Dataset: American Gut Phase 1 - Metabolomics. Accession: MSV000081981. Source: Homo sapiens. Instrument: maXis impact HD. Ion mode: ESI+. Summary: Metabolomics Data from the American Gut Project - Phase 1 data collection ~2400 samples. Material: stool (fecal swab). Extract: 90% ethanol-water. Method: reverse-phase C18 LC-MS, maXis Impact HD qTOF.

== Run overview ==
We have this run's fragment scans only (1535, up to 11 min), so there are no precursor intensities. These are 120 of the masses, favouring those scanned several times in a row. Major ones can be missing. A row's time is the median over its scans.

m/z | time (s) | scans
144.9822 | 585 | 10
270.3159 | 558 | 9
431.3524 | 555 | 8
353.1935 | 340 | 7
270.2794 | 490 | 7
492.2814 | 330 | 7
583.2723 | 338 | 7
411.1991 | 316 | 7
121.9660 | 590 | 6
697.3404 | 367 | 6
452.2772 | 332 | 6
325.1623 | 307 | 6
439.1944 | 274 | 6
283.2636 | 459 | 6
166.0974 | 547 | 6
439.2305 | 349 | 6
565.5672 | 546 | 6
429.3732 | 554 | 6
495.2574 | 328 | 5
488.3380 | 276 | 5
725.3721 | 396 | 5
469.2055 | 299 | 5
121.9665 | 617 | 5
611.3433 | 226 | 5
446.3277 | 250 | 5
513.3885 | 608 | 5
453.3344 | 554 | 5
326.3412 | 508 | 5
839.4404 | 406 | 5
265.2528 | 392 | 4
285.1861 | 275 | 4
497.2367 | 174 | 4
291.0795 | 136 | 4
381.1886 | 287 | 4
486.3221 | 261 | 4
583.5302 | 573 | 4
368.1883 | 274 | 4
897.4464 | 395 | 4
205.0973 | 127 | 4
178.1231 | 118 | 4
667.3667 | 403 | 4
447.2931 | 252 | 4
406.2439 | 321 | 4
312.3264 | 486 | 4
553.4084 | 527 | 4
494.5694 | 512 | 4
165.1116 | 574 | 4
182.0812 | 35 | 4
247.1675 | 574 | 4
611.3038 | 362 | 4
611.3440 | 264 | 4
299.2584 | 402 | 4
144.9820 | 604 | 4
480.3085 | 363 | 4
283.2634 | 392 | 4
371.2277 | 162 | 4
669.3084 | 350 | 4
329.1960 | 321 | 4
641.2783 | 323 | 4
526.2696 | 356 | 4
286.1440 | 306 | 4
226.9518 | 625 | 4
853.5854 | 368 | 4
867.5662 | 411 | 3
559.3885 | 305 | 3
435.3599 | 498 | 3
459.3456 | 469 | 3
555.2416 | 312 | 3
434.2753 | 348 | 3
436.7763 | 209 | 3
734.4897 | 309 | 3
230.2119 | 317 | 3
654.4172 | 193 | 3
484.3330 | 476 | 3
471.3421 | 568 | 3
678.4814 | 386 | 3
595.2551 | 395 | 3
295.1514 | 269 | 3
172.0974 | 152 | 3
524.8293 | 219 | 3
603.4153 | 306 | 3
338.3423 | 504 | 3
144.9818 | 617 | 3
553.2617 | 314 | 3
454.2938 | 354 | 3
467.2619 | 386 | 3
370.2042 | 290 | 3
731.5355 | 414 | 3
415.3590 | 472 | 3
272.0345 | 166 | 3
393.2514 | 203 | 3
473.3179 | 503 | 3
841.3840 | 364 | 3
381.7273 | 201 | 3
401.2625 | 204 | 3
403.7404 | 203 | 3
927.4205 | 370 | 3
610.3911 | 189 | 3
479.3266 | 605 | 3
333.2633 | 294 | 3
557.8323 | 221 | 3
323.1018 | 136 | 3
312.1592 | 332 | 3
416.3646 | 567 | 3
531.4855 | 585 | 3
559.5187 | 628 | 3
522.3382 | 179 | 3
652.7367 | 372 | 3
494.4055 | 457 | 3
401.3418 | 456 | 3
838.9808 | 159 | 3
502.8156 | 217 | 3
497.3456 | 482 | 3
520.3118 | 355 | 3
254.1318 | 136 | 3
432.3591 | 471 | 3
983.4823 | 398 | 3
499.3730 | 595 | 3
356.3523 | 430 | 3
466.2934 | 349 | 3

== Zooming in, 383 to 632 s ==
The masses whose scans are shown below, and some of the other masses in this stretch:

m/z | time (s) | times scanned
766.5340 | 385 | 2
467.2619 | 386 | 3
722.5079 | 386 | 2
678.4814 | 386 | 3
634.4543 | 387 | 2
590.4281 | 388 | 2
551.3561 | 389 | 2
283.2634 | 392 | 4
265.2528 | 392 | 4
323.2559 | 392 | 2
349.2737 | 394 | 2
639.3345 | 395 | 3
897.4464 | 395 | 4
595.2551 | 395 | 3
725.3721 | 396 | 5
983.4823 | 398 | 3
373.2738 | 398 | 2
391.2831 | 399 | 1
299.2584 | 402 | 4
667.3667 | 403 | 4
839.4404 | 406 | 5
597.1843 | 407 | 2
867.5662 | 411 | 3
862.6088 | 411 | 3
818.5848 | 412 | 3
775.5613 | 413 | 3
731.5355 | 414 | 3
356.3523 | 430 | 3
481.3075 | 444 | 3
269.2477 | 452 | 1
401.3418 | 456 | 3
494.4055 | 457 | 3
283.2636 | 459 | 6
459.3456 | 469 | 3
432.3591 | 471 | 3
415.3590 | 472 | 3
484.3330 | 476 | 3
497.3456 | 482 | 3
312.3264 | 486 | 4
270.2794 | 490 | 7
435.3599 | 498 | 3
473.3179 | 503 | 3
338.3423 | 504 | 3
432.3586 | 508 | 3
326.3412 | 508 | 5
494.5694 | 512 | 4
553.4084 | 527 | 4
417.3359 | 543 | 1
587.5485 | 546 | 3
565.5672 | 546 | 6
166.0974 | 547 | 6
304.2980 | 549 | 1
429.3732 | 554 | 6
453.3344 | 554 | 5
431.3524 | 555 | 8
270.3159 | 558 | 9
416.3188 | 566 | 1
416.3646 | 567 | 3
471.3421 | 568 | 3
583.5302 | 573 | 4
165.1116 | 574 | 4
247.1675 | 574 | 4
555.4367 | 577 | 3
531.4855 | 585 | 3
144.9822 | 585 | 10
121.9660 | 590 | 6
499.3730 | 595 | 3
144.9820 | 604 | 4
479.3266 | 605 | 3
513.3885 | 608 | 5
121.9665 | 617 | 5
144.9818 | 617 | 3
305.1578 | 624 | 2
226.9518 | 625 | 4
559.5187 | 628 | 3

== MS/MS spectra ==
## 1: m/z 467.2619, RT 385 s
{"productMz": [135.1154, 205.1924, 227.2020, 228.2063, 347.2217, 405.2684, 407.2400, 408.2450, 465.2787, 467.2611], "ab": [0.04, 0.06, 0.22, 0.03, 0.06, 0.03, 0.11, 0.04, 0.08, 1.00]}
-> Tentative composition C23H40NaO8+. A better scan would help confirm this.

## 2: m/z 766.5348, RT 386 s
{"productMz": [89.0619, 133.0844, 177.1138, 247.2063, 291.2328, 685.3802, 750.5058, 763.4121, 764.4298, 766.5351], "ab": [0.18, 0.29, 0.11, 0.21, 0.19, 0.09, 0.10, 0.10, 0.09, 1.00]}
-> Tentative composition C39H76NO13+. A better scan would help confirm this.

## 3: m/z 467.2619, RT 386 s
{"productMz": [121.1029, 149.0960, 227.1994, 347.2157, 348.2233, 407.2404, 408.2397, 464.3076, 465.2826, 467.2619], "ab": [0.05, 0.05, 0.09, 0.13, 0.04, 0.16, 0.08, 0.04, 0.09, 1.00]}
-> Tentative composition C23H40NaO8+. A better scan would help confirm this.

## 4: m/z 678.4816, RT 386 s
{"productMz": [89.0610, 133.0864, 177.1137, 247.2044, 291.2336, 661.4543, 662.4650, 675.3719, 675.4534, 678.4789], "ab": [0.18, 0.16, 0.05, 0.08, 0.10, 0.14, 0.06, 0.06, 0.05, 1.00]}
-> Tentative composition C35H68NO11+.

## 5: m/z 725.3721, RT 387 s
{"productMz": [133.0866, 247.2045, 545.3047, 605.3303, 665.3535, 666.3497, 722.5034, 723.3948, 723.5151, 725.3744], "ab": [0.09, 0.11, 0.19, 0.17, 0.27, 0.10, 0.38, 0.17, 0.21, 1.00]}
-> Tentative composition C35H58NaO14+. A better scan would help confirm this. Estimated probability 0.83.
Assigned peaks: 133.0866 C6H13O3+ | 247.2045 C17H27O+ | 545.3047 C29H46NaO8+ | 725.3744 C35H58NaO14+ precursor

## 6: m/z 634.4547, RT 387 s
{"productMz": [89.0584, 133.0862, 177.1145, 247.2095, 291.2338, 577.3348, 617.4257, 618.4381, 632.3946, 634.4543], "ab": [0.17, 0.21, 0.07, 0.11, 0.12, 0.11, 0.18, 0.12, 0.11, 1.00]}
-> Composition C33H64NO10+; not identified further. A better scan would help confirm this.

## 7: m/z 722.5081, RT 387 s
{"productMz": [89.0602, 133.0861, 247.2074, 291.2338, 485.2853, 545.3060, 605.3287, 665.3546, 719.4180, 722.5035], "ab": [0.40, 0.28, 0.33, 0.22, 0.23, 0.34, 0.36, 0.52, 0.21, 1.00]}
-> Composition C37H72NO12+; not identified further. A better scan would help confirm this.

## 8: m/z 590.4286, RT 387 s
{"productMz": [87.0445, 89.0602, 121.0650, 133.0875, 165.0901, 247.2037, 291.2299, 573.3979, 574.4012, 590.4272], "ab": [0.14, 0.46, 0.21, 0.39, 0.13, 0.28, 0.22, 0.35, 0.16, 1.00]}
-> Tentative composition C31H60NO9+. Estimated probability 0.79.
Assigned peaks: 87.0445 C4H7O2+ | 121.0650 C8H9O+ | 165.0901 C10H13O2+ | 247.2037 C17H27O+ | 291.2299 C19H31O2+ | 573.3979 C31H57O9+ (NH3 lost) | 590.4272 C31H60NO9+ precursor

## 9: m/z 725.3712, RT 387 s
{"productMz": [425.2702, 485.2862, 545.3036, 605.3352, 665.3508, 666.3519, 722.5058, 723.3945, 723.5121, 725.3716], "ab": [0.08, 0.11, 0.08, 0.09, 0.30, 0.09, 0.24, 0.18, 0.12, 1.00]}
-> Tentative composition C35H58NaO14+. A better scan would help confirm this.

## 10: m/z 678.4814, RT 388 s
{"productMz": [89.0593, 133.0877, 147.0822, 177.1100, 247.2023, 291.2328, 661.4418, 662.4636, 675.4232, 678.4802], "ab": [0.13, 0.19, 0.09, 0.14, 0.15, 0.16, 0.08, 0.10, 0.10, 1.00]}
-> Tentative composition C35H68NO11+.

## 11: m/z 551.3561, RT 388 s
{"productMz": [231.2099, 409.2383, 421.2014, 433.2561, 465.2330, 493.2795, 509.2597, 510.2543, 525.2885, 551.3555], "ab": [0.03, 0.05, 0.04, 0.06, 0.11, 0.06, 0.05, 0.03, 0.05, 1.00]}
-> Tentative composition C31H51O8+. A better scan would help confirm this.

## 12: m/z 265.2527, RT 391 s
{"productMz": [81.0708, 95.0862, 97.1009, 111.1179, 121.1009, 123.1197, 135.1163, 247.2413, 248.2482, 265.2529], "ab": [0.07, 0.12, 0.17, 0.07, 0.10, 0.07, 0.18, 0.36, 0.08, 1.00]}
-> Composition C18H33O+; not identified further. Estimated probability 1.00.
Assigned peaks: 95.0862 C7H11+ | 97.1009 C7H13+ | 121.1009 C9H13+ | 135.1163 C10H15+ | 247.2413 C18H31+ (H2O lost) | 265.2529 C18H33O+ precursor

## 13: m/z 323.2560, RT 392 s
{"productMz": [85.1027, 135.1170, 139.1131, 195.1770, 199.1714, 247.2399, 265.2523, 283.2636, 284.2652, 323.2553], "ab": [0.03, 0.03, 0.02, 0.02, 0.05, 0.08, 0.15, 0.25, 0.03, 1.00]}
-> Tentative composition C18H36NaO3+. Estimated probability 0.85.
Assigned peaks: 135.1170 C10H15+ | 265.2523 C18H33O+ | 283.2636 C18H35O2+ (HNaO lost) | 323.2553 C18H36NaO3+ precursor

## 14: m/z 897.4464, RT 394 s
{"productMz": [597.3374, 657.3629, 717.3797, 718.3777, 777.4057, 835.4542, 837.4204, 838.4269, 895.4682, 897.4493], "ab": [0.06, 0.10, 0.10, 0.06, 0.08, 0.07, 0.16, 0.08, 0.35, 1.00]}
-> Tentative composition C43H70NaO18+. A better scan would help confirm this. Estimated probability 0.78.
Assigned peaks: 597.3374 C33H50NaO8+ | 717.3797 C37H58NaO12+ | 837.4204 C41H66NaO16+ (C2H4O2 lost) | 838.4269 C41H67NaO16+• | 897.4493 C43H70NaO18+ precursor

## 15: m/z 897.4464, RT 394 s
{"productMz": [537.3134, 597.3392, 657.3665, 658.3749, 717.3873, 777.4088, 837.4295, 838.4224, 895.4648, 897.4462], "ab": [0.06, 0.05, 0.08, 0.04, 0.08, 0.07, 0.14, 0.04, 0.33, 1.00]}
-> Tentative composition C43H70NaO18+. A better scan would help confirm this. Estimated probability 0.78.
Assigned peaks: 597.3392 C33H50NaO8+ | 777.4088 C41H61O14+ | 837.4295 C43H65O16+ | 897.4462 C43H70NaO18+ precursor

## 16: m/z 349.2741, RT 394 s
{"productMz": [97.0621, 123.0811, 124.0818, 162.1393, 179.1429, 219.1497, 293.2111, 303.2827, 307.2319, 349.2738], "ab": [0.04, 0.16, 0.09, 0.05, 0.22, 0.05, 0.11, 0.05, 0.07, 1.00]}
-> Tentative composition C22H37O3+.

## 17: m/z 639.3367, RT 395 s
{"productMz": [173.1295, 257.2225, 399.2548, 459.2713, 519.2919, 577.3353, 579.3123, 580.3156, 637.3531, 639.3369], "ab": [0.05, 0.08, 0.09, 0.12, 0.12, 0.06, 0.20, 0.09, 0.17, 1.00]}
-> Tentative composition C31H52NaO12+. A better scan would help confirm this.

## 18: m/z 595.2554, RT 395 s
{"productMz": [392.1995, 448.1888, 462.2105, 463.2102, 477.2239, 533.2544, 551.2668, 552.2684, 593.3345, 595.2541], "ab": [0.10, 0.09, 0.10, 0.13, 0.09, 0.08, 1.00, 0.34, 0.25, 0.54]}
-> Neutral losses: CO2 to 551.2668, C5H8O4 to 463.2102.

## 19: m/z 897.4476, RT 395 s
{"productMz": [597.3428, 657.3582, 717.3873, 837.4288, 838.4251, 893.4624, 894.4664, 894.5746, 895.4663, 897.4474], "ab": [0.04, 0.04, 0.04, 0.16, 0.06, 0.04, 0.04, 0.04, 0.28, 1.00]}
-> Tentative composition C43H70NaO18+. A better scan would help confirm this.

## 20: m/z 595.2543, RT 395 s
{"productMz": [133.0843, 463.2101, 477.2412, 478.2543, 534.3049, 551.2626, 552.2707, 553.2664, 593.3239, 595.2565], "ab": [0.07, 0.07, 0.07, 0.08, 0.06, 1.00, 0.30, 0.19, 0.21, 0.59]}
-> Neutral losses: CO2 to 551.2626.

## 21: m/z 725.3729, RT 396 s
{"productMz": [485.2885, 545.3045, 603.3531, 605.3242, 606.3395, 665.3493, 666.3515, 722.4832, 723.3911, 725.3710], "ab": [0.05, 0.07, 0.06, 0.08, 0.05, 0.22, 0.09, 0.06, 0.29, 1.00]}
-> Tentative composition C35H58NaO14+. A better scan would help confirm this.

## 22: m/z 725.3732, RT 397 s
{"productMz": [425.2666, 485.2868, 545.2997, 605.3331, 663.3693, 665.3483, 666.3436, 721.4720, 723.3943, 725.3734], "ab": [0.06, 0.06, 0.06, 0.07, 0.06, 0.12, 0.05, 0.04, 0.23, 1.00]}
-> Tentative composition C35H58NaO14+. A better scan would help confirm this.

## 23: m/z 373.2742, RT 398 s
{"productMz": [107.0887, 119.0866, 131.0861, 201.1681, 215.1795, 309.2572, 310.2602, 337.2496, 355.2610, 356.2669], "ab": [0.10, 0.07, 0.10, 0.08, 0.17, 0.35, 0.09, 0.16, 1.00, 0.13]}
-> Composition C24H37O3+; not identified further. A better scan would help confirm this. Estimated probability 0.97.
Assigned peaks: 131.0861 C10H11+ | 215.1795 C16H23+ | 309.2572 C23H33+ (CH2O2 + H2O lost) | 355.2610 C24H35O2+ (H2O lost)

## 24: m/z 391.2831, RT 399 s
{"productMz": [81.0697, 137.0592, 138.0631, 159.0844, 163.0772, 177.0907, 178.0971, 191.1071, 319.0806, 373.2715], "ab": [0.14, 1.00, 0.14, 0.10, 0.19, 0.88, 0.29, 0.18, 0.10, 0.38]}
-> Likely formula C24H38O4 ([M+H]+, ion C24H39O4+). Estimated probability 0.83.
Assigned peaks: 81.0697 C6H9+ | 137.0592 C8H9O2+ | 177.0907 C11H13O2+ | 191.1071 C12H15O2+ | 373.2715 C24H37O3+ (H2O lost)

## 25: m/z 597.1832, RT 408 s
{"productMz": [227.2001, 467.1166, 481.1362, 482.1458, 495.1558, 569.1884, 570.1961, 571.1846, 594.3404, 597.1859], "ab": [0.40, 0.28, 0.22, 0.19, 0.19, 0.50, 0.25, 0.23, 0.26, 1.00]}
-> Neutral losses: CO to 569.1884.

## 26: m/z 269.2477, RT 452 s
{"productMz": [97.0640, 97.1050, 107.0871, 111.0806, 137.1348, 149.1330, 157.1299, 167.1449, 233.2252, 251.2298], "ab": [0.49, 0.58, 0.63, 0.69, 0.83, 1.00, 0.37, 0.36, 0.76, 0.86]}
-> Tentative composition C17H33O2+. Much of the strong signal is not assigned to this ion.

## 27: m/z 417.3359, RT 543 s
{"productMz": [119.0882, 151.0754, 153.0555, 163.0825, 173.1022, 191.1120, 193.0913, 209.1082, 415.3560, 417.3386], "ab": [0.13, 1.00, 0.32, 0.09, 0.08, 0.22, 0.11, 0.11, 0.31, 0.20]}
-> Composition C27H45O3+; not identified further.

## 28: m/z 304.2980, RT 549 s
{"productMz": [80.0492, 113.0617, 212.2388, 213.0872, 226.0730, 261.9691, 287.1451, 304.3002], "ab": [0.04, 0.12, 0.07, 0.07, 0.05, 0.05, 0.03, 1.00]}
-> Tentative composition C21H38N+. A better scan would help confirm this.

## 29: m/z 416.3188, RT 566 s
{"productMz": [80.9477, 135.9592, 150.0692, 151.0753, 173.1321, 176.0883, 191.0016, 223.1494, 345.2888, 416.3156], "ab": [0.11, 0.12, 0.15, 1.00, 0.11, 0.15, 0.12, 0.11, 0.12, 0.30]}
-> Tentative composition C26H42NO3+. A better scan would help confirm this. Estimated probability 0.83.
Assigned peaks: 151.0753 C9H11O2+ | 173.1321 C13H17+ | 416.3156 C26H42NO3+ precursor

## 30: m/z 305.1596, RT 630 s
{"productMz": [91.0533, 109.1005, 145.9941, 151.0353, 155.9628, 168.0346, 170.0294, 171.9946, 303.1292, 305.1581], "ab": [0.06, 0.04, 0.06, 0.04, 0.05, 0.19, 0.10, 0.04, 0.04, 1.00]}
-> By mass alone: 109.1005 C8H13+, 91.0533 C7H7+.

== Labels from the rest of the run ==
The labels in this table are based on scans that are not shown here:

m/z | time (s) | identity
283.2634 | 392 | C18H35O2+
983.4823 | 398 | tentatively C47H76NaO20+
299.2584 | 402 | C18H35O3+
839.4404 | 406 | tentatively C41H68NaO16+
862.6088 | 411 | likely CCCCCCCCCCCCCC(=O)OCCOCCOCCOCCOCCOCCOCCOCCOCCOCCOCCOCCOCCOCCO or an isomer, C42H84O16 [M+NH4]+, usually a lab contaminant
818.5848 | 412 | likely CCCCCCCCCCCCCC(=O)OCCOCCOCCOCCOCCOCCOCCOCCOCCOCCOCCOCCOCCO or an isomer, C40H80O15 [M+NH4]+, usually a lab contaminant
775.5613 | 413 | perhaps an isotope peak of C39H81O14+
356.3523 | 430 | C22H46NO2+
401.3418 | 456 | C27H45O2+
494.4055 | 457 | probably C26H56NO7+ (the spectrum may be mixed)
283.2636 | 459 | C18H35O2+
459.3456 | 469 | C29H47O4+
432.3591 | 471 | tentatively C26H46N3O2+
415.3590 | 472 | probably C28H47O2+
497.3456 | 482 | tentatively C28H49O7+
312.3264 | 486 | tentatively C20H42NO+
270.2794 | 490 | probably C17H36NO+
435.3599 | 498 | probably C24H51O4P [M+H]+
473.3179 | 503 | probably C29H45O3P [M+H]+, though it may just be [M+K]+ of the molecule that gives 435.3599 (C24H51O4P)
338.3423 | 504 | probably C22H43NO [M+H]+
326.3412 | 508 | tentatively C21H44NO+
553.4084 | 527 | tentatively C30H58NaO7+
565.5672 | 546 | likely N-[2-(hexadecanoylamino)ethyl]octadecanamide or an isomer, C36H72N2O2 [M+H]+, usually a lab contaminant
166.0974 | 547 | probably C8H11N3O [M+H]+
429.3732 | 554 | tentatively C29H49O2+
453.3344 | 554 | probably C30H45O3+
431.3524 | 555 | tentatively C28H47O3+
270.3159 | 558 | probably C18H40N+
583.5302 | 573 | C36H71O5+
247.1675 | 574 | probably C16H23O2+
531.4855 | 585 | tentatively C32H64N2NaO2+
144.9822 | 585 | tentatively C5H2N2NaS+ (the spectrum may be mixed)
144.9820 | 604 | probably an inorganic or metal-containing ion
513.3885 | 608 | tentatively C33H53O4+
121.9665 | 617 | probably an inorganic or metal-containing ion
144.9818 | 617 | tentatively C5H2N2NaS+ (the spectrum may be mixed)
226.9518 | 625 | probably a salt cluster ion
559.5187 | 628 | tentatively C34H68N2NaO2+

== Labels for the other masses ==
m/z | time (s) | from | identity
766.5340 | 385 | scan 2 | tentatively C39H76NO13+, in a PEG-type series, so probably a contaminant
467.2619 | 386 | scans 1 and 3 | tentatively C23H40NaO8+
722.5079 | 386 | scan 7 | probably C37H72NO12+, in a PEG-type series, so probably a contaminant
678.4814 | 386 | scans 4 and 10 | tentatively C35H68NO11+, in a PEG-type series, so probably a contaminant
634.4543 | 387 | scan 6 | probably C33H64NO10+, in a PEG-type series, so probably a contaminant
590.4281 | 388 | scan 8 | tentatively C31H60NO9+, in a PEG-type series, so probably a contaminant
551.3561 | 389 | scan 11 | tentatively C31H51O8+
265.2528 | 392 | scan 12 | C18H33O+
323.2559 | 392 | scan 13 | tentatively C18H36NaO3+
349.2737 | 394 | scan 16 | tentatively C22H37O3+
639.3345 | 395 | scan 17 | tentatively C31H52NaO12+
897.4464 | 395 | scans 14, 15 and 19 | tentatively C43H70NaO18+
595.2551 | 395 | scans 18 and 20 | unassigned
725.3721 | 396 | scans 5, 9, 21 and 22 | tentatively C35H58NaO14+
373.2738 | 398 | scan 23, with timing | probably [M+H-H2O]+ of the molecule that gives 391.2831 (C24H38O4)
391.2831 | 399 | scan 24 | probably C24H38O4 [M+H]+
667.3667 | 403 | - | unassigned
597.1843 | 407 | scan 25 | unassigned
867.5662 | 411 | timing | probably [M+Na]+ of the molecule that gives 862.6088 (C42H84O16), usually a lab contaminant
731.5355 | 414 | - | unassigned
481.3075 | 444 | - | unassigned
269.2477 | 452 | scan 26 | tentatively C17H33O2+ (the spectrum may be mixed)
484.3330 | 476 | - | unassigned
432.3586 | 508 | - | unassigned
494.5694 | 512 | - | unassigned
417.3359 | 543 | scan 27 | probably C27H45O3+
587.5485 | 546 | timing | probably [M+Na]+ of the molecule that gives 565.5672 (likely N-[2-(hexadecanoylamino)ethyl]octadecanamide or an isomer), usually a lab contaminant
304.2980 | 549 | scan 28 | tentatively C21H38N+
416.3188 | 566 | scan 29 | tentatively C26H42NO3+
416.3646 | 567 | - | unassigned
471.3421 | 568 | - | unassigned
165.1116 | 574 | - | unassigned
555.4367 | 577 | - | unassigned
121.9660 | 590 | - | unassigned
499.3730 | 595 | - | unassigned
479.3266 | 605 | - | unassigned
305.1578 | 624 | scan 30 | unassigned

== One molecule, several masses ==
- At 399 s, 2 masses probably come from one molecule, C24H38O4: 391.2831 [M+H]+ and 373.2738 [M+H-H2O]+.
- At 411 s, 2 masses probably come from one molecule, likely CCCCCCCCCCCCCC(=O)OCCOCCOCCOCCOCCOCCOCCOCCOCCOCCOCCOCCOCCOCCO or an isomer (C42H84O16), usually a lab contaminant: 862.6088 [M+NH4]+ and 867.5662 [M+Na]+.
- At 546 s, 2 masses probably come from one molecule, likely N-[2-(hexadecanoylamino)ethyl]octadecanamide or an isomer (C36H72N2O2), usually a lab contaminant: 565.5672 [M+H]+ and 587.5485 [M+Na]+.